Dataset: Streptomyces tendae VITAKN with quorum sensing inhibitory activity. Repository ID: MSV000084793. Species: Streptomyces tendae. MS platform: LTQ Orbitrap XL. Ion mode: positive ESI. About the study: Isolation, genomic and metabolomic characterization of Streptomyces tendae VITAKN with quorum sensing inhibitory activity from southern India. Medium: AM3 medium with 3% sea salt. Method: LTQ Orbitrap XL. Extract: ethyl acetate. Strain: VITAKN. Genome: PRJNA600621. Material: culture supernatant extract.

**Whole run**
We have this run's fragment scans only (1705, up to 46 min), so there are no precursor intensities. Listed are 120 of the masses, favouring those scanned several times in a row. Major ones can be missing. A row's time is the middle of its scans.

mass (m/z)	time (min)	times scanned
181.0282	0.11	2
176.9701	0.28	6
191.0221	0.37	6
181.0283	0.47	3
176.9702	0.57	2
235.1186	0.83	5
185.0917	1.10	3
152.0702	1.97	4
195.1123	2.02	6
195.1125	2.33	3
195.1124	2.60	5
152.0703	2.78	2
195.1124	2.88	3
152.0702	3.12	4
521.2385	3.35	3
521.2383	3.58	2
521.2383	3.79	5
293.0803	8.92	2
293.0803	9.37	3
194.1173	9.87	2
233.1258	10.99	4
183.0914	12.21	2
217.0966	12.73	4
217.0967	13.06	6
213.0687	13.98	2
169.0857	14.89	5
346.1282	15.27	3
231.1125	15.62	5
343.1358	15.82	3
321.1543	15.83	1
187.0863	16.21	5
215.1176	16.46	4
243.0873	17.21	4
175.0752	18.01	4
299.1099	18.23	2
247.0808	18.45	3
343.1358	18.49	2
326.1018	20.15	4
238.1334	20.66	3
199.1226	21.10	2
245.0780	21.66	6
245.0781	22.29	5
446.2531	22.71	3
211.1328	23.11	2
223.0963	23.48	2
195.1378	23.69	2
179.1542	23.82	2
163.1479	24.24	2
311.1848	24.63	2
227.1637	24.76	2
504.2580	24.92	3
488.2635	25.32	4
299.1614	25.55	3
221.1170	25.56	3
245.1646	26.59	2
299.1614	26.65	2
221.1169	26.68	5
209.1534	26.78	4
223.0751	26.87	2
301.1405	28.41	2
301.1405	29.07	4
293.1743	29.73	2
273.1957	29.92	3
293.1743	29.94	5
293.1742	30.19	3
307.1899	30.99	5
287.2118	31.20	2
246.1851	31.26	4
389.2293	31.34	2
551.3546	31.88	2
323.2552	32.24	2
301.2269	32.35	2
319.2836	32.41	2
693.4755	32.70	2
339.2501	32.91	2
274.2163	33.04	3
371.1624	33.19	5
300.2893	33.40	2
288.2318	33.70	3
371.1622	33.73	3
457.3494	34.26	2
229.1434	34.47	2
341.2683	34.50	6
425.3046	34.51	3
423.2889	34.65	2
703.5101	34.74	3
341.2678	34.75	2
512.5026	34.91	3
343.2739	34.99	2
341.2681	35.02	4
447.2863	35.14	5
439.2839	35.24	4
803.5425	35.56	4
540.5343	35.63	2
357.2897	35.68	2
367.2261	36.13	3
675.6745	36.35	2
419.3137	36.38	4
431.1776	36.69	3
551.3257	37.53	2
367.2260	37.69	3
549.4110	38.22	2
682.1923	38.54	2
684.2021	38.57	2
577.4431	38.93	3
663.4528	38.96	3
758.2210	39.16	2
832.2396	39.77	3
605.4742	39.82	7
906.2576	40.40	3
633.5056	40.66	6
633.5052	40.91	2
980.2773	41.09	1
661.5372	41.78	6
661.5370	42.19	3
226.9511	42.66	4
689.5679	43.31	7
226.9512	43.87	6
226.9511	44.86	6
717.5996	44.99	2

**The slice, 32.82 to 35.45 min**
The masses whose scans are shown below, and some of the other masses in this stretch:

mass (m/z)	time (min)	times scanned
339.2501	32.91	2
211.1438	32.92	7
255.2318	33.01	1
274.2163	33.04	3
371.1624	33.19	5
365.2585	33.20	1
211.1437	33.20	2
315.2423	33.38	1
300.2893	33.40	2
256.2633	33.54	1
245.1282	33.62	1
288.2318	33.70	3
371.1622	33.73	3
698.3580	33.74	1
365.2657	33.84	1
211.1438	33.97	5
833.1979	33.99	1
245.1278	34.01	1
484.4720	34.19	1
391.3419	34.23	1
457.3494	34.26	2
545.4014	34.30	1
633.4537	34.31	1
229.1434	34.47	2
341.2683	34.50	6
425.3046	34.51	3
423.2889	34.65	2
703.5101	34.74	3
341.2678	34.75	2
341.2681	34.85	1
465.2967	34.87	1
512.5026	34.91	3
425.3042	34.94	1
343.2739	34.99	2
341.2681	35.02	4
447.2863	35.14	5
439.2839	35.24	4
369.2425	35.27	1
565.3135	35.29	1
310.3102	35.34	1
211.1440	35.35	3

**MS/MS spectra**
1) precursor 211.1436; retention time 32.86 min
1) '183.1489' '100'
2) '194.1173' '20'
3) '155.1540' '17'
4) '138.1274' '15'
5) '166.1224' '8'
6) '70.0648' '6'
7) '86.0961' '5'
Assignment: Ion C11H19N2O2+, likely [M+H]+ of C11H18N2O2; structure open. Likely class: Carboxylic acids and derivatives.
Peak assignments:
- 70.0648 = C4H8N+
- 86.0961 = C5H12N+
- 138.1274 = C9H16N+
- 155.1540 = C9H19N2+
- 166.1224 = C10H16NO+
- 183.1489 = C10H19N2O+
- 194.1173 = C11H16NO2+

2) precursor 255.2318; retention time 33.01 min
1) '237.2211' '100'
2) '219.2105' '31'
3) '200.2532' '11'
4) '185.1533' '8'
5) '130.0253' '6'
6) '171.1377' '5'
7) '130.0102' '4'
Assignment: Ion C16H31O2+, likely [M+H]+ of C16H30O2; structure open.
Peak assignments:
- 171.1377 = C10H19O2+
- 185.1533 = C11H21O2+
- 219.2105 = C16H27+
- 237.2211 = C16H29O+

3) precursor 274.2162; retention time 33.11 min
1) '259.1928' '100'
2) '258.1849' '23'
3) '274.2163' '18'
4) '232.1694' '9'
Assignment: Ion C18H28NO+, likely [M+H]+ of C18H27NO; structure open.
Peak assignments:
- 232.1694 = C15H22NO+
- 258.1849 = C17H24NO+
- 259.1928 = C17H25NO+•
- 274.2163 = C18H28NO+ (precursor)

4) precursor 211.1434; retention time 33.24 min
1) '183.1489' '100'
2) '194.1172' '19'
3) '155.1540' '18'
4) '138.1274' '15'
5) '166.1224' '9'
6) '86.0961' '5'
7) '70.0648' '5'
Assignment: Ion C11H19N2O2+, likely [M+H]+ of C11H18N2O2; structure open. Likely class: Carboxylic acids and derivatives.
Peak assignments:
- 70.0648 = C4H8N+
- 86.0961 = C5H12N+
- 138.1274 = C9H16N+
- 155.1540 = C9H19N2+
- 166.1224 = C10H16NO+
- 183.1489 = C10H19N2O+
- 194.1172 = C11H16NO2+

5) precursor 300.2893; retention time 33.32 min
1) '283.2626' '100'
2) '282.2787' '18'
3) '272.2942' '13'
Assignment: [M+H]+ of C18H37NO2; a weak lead is Palmitoylethanolamide, CCCCCCCCCCCCCCCC(=O)NCCO or something close to it.
Peak assignments:
- 272.2942 = C17H38NO+
- 282.2787 = C18H36NO+
- 283.2626 = C18H35O2+
Candidates for C18H37NO2 [M+H]+, with the chance of each:
- Palmitoylethanolamide, CCCCCCCCCCCCCCCC(=O)NCCO (0.37)
- 2-aminoethyl hexadecanoate, CCCCCCCCCCCCCCCC(=O)OCCN (0.04)
- other (0.59)

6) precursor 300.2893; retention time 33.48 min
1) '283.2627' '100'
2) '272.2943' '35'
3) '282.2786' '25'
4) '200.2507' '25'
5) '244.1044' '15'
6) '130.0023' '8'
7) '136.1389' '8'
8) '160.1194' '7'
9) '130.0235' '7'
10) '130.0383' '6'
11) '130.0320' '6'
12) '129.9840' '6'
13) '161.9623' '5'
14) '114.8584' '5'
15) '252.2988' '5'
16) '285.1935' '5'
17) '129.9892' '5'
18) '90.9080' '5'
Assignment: Ion formula C18H38NO2+; adduct and structure open.
Peak assignments:
- 272.2943 = C17H38NO+
- 282.2786 = C18H36NO+
- 283.2627 = C18H35O2+
Candidates for C18H37NO2 [M+H]+, with the chance of each:
- Palmitoylethanolamide, CCCCCCCCCCCCCCCC(=O)NCCO (0.21)
- 2-aminoethyl hexadecanoate, CCCCCCCCCCCCCCCC(=O)OCCN (0.05)
- other (0.74)

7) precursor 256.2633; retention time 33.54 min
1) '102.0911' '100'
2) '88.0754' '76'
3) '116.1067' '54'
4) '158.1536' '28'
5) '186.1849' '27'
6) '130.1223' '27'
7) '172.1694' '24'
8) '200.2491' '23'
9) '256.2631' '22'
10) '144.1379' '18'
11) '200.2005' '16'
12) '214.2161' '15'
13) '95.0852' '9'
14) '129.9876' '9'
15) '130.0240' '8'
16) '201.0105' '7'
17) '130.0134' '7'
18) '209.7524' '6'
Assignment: [M+H]+ of C16H33NO; probably amylamine-C11:0, CCCCCCCCCCC(=O)NCCCCC or a near isomer. Likely class: Fatty Acyls.
Peak assignments:
- 88.0754 = C4H10NO+
- 95.0852 = C7H11+
- 102.0911 = C5H12NO+
- 116.1067 = C6H14NO+
- 130.1223 = C7H16NO+
- 144.1379 = C8H18NO+
- 158.1536 = C9H20NO+
- 172.1694 = C10H22NO+
- 186.1849 = C11H24NO+
- 200.2005 = C12H26NO+
- 214.2161 = C13H28NO+
- 256.2631 = C16H34NO+ (precursor)

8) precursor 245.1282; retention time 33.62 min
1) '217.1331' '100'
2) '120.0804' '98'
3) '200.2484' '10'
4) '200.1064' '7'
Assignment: [M+H]+ of C14H16N2O2; a weak lead is cyclo(L-Phe-D-Pro), O=C1NC(Cc2ccccc2)C(=O)N2CCCC12 or something close to it. Likely class: Carboxylic acids and derivatives.
Peak assignments:
- 120.0804 = C8H10N+
- 200.1064 = C13H14NO+
- 217.1331 = C13H17N2O+
Candidates for C14H16N2O2 [M+H]+, with the chance of each:
- cyclo(L-Phe-D-Pro), O=C1NC(Cc2ccccc2)C(=O)N2CCCC12 (0.46)
- other (0.54)

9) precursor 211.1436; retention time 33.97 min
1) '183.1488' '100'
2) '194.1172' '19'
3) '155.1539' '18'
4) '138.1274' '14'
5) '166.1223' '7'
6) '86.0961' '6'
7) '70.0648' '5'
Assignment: Ion C11H19N2O2+, likely [M+H]+ of C11H18N2O2; structure open. Likely class: Carboxylic acids and derivatives.
Peak assignments:
- 70.0648 = C4H8N+
- 86.0961 = C5H12N+
- 138.1274 = C9H16N+
- 155.1539 = C9H19N2+
- 166.1223 = C10H16NO+
- 183.1488 = C10H19N2O+
- 194.1172 = C11H16NO2+

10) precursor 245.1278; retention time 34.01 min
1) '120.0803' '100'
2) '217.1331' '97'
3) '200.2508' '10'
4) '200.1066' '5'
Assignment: [M+H]+ of C14H16N2O2; a weak lead is cyclo(L-Phe-D-Pro), O=C1NC(Cc2ccccc2)C(=O)N2CCCC12 or something close to it. Likely class: Carboxylic acids and derivatives.
Peak assignments:
- 120.0803 = C8H10N+
- 200.1066 = C13H14NO+
- 217.1331 = C13H17N2O+
Candidates for C14H16N2O2 [M+H]+, with the chance of each:
- cyclo(L-Phe-D-Pro), O=C1NC(Cc2ccccc2)C(=O)N2CCCC12 (0.47)
- other (0.53)

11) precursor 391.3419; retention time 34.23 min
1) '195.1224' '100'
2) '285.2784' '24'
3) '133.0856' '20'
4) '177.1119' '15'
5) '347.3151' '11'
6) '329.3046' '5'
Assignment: [M+H]+ of C22H46O5; a weak lead is 2-[2-[2-(2-tetradecoxyethoxy)ethoxy]ethoxy]ethanol, CCCCCCCCCCCCCCOCCOCCOCCOCCO or something close to it. Likely class: Organooxygen compounds.
Peak assignments:
- 195.1224 = C8H19O5+
- 285.2784 = C18H37O2+
- 329.3046 = C20H41O3+
- 347.3151 = C20H43O4+

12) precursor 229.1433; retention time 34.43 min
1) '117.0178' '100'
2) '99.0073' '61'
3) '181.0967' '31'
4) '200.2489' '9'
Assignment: Ion formula C12H21O4+; adduct and structure open. Likely class: Fatty Acyls. Possibly formed in the source.
Peak assignments:
- 99.0073 = C4H3O3+
- 117.0178 = C4H5O4+

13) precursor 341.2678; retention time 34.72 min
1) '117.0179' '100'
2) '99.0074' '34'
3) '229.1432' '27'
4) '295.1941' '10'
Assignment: [M+H]+ of C20H36O4, probably Bis(2-ethylhexyl), CCCCC(CC)COC(=O)C=CC(=O)OCC(CC)CCCC. Likely class: Fatty Acyls.
Peak assignments:
- 99.0074 = C4H3O3+
- 117.0179 = C4H5O4+
- 229.1432 = C12H21O4+
Candidates for C20H36O4 [M+H]+, with the chance of each:
- Bis(2-ethylhexyl), CCCCC(CC)COC(=O)C=CC(=O)OCC(CC)CCCC (0.78)
- other (0.22)

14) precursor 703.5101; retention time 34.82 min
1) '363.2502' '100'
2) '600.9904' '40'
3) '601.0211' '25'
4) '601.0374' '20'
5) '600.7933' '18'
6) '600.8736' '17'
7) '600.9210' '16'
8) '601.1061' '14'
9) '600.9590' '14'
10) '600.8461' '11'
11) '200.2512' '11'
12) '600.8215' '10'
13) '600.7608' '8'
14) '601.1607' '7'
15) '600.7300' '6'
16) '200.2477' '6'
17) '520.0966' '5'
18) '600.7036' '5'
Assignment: Elutes with scan 13, and together they fit one molecule, C20H36O4, as [M+H]+ there and [2M+Na]+ here. So this ion is probably C40H72NaO8+.

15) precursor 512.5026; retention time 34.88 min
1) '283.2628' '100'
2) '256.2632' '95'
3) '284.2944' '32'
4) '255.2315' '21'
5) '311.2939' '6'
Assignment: Ion formula C32H66NO3+; adduct and structure open.
Peak assignments:
- 255.2315 = C16H31O2+
- 256.2632 = C16H34NO+
- 283.2628 = C18H35O2+
- 284.2944 = C18H38NO+
- 311.2939 = C20H39O2+

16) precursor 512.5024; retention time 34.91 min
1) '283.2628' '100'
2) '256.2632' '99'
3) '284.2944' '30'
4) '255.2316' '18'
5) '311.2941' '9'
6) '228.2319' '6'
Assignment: Ion formula C32H66NO3+; adduct and structure open.
Peak assignments:
- 228.2319 = C14H30NO+
- 255.2316 = C16H31O2+
- 256.2632 = C16H34NO+
- 283.2628 = C18H35O2+
- 284.2944 = C18H38NO+
- 311.2941 = C20H39O2+

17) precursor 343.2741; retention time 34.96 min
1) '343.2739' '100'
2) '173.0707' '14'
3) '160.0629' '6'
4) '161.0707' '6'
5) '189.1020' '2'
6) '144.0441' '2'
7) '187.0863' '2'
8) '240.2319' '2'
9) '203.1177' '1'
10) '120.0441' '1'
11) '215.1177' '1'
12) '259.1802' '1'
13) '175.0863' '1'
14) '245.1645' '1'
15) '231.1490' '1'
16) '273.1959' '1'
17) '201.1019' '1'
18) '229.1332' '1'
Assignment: Ion C22H35N2O+, likely [M+H]+ of C22H34N2O; structure open. Likely class: Diazanaphthalenes.
Peak assignments:
- 120.0441 = C7H6NO+
- 144.0441 = C9H6NO+
- 160.0629 = C9H8N2O+•
- 161.0707 = C9H9N2O+
- 173.0707 = C10H9N2O+
- 175.0863 = C10H11N2O+
- 187.0863 = C11H11N2O+
- 189.1020 = C11H13N2O+
- 201.1019 = C12H13N2O+
- 203.1177 = C12H15N2O+
- 215.1177 = C13H15N2O+
- 229.1332 = C14H17N2O+
- 231.1490 = C14H19N2O+
- 240.2319 = C15H30NO+
- 245.1645 = C15H21N2O+
- 259.1802 = C16H23N2O+
- 273.1959 = C17H25N2O+
- 343.2739 = C22H35N2O+ (precursor)

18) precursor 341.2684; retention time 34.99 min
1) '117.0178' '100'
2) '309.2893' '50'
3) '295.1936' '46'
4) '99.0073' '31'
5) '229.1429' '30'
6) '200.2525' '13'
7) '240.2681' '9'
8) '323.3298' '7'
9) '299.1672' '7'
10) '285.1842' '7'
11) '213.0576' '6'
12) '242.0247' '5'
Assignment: Ion C20H37O4+, likely [M+H]+ of C20H36O4; structure open. Likely class: Fatty Acyls.
Peak assignments:
- 99.0073 = C4H3O3+
- 117.0178 = C4H5O4+
- 229.1429 = C12H21O4+
Candidates for C20H36O4 [M+H]+, with the chance of each:
- 2-Butenedioic acid (2Z)-, dioctyl ester, CCCCCCCCOC(=O)C=CC(=O)OCCCCCCCC (0.05)
- Bis(2-ethylhexyl), CCCCC(CC)COC(=O)C=CC(=O)OCC(CC)CCCC (0.05)
- other (0.90)

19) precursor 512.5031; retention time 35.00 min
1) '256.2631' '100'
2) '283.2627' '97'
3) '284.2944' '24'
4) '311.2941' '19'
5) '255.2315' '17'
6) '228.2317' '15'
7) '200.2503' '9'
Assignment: Ion formula C32H66NO3+; adduct and structure open. Likely class: Fatty Acyls.
Peak assignments:
- 228.2317 = C14H30NO+
- 255.2315 = C16H31O2+
- 256.2631 = C16H34NO+
- 283.2627 = C18H35O2+
- 284.2944 = C18H38NO+
- 311.2941 = C20H39O2+
Candidates for C32H65NO3 [M+H]+, with the chance of each:
- 2-[dodecyl(2-hydroxyethyl)amino]ethyl hexadecanoate, CCCCCCCCCCCCCCCC(=O)OCCN(CCO)CCCCCCCCCCCC (0.14)
- other (0.86)

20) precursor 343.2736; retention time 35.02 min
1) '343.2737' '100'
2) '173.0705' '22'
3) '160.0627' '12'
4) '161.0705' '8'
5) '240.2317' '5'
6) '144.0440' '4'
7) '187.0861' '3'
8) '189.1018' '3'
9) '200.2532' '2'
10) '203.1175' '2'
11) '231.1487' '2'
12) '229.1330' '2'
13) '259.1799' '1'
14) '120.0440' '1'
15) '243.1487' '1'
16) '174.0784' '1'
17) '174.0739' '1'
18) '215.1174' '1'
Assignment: Ion C22H35N2O+, likely [M+H]+ of C22H34N2O; structure open. Likely class: Diazanaphthalenes.
Peak assignments:
- 120.0440 = C7H6NO+
- 144.0440 = C9H6NO+
- 160.0627 = C9H8N2O+•
- 161.0705 = C9H9N2O+
- 173.0705 = C10H9N2O+
- 187.0861 = C11H11N2O+
- 189.1018 = C11H13N2O+
- 203.1175 = C12H15N2O+
- 215.1174 = C13H15N2O+
- 229.1330 = C14H17N2O+
- 231.1487 = C14H19N2O+
- 240.2317 = C15H30NO+
- 243.1487 = C15H19N2O+
- 259.1799 = C16H23N2O+
- 343.2737 = C22H35N2O+ (precursor)

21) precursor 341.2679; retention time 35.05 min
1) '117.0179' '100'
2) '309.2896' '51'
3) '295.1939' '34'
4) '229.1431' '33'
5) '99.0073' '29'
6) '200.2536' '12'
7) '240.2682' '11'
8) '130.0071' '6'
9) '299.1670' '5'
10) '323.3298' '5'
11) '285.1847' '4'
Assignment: Ion C20H37O4+, likely [M+H]+ of C20H36O4; structure open. Likely class: Fatty Acyls.
Peak assignments:
- 99.0073 = C4H3O3+
- 117.0179 = C4H5O4+
- 229.1431 = C12H21O4+
Candidates for C20H36O4 [M+H]+, with the chance of each:
- 2-Butenedioic acid (2Z)-, dioctyl ester, CCCCCCCCOC(=O)C=CC(=O)OCCCCCCCC (0.05)
- Bis(2-ethylhexyl), CCCCC(CC)COC(=O)C=CC(=O)OCC(CC)CCCC (0.05)
- other (0.90)

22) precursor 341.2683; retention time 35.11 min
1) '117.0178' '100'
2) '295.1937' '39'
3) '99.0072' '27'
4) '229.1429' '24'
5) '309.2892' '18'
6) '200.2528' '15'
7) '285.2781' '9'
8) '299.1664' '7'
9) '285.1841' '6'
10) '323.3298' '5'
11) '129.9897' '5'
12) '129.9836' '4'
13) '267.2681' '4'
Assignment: Ion C20H37O4+, likely [M+H]+ of C20H36O4; structure open. Likely class: Fatty Acyls.
Peak assignments:
- 99.0072 = C4H3O3+
- 117.0178 = C4H5O4+
- 229.1429 = C12H21O4+
- 267.2681 = C18H35O+
- 285.2781 = C18H37O2+
Candidates for C20H36O4 [M+H]+, with the chance of each:
- 2-Butenedioic acid (2Z)-, dioctyl ester, CCCCCCCCOC(=O)C=CC(=O)OCCCCCCCC (0.05)
- Bis(2-ethylhexyl), CCCCC(CC)COC(=O)C=CC(=O)OCC(CC)CCCC (0.05)
- other (0.90)

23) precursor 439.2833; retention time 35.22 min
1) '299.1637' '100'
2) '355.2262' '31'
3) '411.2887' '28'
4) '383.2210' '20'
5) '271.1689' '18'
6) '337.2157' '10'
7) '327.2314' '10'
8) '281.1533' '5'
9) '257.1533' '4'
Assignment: Ion formula probably C28H39O4+.
Peak assignments:
- 257.1533 = C17H21O2+
- 271.1689 = C18H23O2+
- 281.1533 = C19H21O2+
- 299.1637 = C19H23O3+
- 327.2314 = C22H31O2+
- 337.2157 = C23H29O2+
- 355.2262 = C23H31O3+
- 383.2210 = C24H31O4+
- 411.2887 = C27H39O3+

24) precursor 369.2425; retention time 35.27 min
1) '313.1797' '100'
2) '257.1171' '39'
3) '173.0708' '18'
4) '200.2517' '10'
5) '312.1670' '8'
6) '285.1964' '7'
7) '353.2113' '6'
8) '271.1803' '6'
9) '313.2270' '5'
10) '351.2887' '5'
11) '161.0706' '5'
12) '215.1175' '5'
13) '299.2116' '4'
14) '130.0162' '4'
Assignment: Ion formula probably C24H33O3+.
Peak assignments:
- 257.1171 = C16H17O3+
- 313.1797 = C20H25O3+
- 353.2113 = C23H29O3+

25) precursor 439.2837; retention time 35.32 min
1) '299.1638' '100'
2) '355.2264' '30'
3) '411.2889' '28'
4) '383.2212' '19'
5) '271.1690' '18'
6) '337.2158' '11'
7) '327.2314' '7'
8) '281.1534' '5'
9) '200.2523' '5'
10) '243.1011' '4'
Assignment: Ion formula probably C28H39O4+.
Peak assignments:
- 243.1011 = C15H15O3+
- 271.1690 = C18H23O2+
- 281.1534 = C19H21O2+
- 299.1638 = C19H23O3+
- 327.2314 = C22H31O2+
- 337.2158 = C23H29O2+
- 355.2264 = C23H31O3+
- 383.2212 = C24H31O4+
- 411.2889 = C27H39O3+

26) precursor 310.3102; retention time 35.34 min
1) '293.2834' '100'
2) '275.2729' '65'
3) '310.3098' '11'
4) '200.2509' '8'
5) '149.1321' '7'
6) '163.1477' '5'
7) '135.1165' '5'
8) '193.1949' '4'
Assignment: Ion formula probably C20H40NO+.
Peak assignments:
- 135.1165 = C10H15+
- 149.1321 = C11H17+
- 163.1477 = C12H19+
- 193.1949 = C14H25+
- 275.2729 = C20H35+
- 293.2834 = C20H37O+
- 310.3098 = C20H40NO+ (precursor)

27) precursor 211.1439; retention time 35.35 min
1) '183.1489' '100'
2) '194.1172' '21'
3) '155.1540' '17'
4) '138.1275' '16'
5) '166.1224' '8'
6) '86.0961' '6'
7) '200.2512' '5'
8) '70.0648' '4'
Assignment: Ion C11H19N2O2+, likely [M+H]+ of C11H18N2O2; structure open. Likely class: Carboxylic acids and derivatives.
Peak assignments:
- 70.0648 = C4H8N+
- 86.0961 = C5H12N+
- 138.1275 = C9H16N+
- 155.1540 = C9H19N2+
- 166.1224 = C10H16NO+
- 183.1489 = C10H19N2O+
- 194.1172 = C11H16NO2+

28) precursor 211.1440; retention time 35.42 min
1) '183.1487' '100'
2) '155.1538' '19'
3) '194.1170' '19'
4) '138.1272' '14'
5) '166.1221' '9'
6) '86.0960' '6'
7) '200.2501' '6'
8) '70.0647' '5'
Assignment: Ion C11H19N2O2+, likely [M+H]+ of C11H18N2O2; structure open. Likely class: Carboxylic acids and derivatives.
Peak assignments:
- 70.0647 = C4H8N+
- 86.0960 = C5H12N+
- 138.1272 = C9H16N+
- 155.1538 = C9H19N2+
- 166.1221 = C10H16NO+
- 183.1487 = C10H19N2O+
- 194.1170 = C11H16NO2+

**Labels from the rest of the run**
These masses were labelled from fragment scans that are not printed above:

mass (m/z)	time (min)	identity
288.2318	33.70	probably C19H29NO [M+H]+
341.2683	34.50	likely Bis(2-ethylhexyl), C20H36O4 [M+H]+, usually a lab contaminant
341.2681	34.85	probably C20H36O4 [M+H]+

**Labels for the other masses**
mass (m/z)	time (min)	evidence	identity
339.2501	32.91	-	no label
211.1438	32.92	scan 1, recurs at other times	probably C11H18N2O2 [M+H]+ (perhaps background, or a peak's tail)
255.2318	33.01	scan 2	probably C16H30O2 [M+H]+
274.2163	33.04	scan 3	probably C18H27NO [M+H]+
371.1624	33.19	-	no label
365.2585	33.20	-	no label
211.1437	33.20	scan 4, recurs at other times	probably C11H18N2O2 [M+H]+ (perhaps background, or a peak's tail)
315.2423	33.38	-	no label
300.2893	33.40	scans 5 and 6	tentatively Palmitoylethanolamide or an isomer, C18H37NO2 [M+H]+
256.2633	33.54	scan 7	likely amylamine-C11:0 or an isomer, C16H33NO [M+H]+
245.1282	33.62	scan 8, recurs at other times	tentatively cyclo(L-Phe-D-Pro) or an isomer, C14H16N2O2 [M+H]+ (perhaps background, or a peak's tail)
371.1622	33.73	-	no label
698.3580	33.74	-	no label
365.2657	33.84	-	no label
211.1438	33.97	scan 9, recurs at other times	probably C11H18N2O2 [M+H]+ (perhaps background, or a peak's tail)
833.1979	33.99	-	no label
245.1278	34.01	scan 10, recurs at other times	tentatively cyclo(L-Phe-D-Pro) or an isomer, C14H16N2O2 [M+H]+ (perhaps background, or a peak's tail)
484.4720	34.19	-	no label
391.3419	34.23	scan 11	tentatively 2-[2-[2-(2-tetradecoxyethoxy)ethoxy]ethoxy]ethanol or an isomer, C22H46O5 [M+H]+, usually a lab contaminant
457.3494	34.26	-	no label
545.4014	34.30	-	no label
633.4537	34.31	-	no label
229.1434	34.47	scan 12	C12H21O4+
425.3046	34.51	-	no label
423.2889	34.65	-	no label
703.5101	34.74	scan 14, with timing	probably [2M+Na]+ of the molecule that gives 341.2678 (likely Bis(2-ethylhexyl)), usually a lab contaminant
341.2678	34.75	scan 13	likely Bis(2-ethylhexyl), C20H36O4 [M+H]+, usually a lab contaminant
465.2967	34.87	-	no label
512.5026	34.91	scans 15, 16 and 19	C32H66NO3+
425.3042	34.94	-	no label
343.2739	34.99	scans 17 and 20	probably C22H34N2O [M+H]+
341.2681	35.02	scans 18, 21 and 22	probably C20H36O4 [M+H]+
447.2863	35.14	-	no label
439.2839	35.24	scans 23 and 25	tentatively C28H39O4+
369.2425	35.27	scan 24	tentatively C24H33O3+
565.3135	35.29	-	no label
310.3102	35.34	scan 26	tentatively C20H40NO+
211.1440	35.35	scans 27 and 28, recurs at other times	probably C11H18N2O2 [M+H]+ (perhaps background, or a peak's tail)

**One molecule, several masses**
- At 34.75 min, 2 masses probably come from one molecule, likely Bis(2-ethylhexyl) (C20H36O4), usually a lab contaminant: 341.2678 [M+H]+ and 703.5101 [2M+Na]+.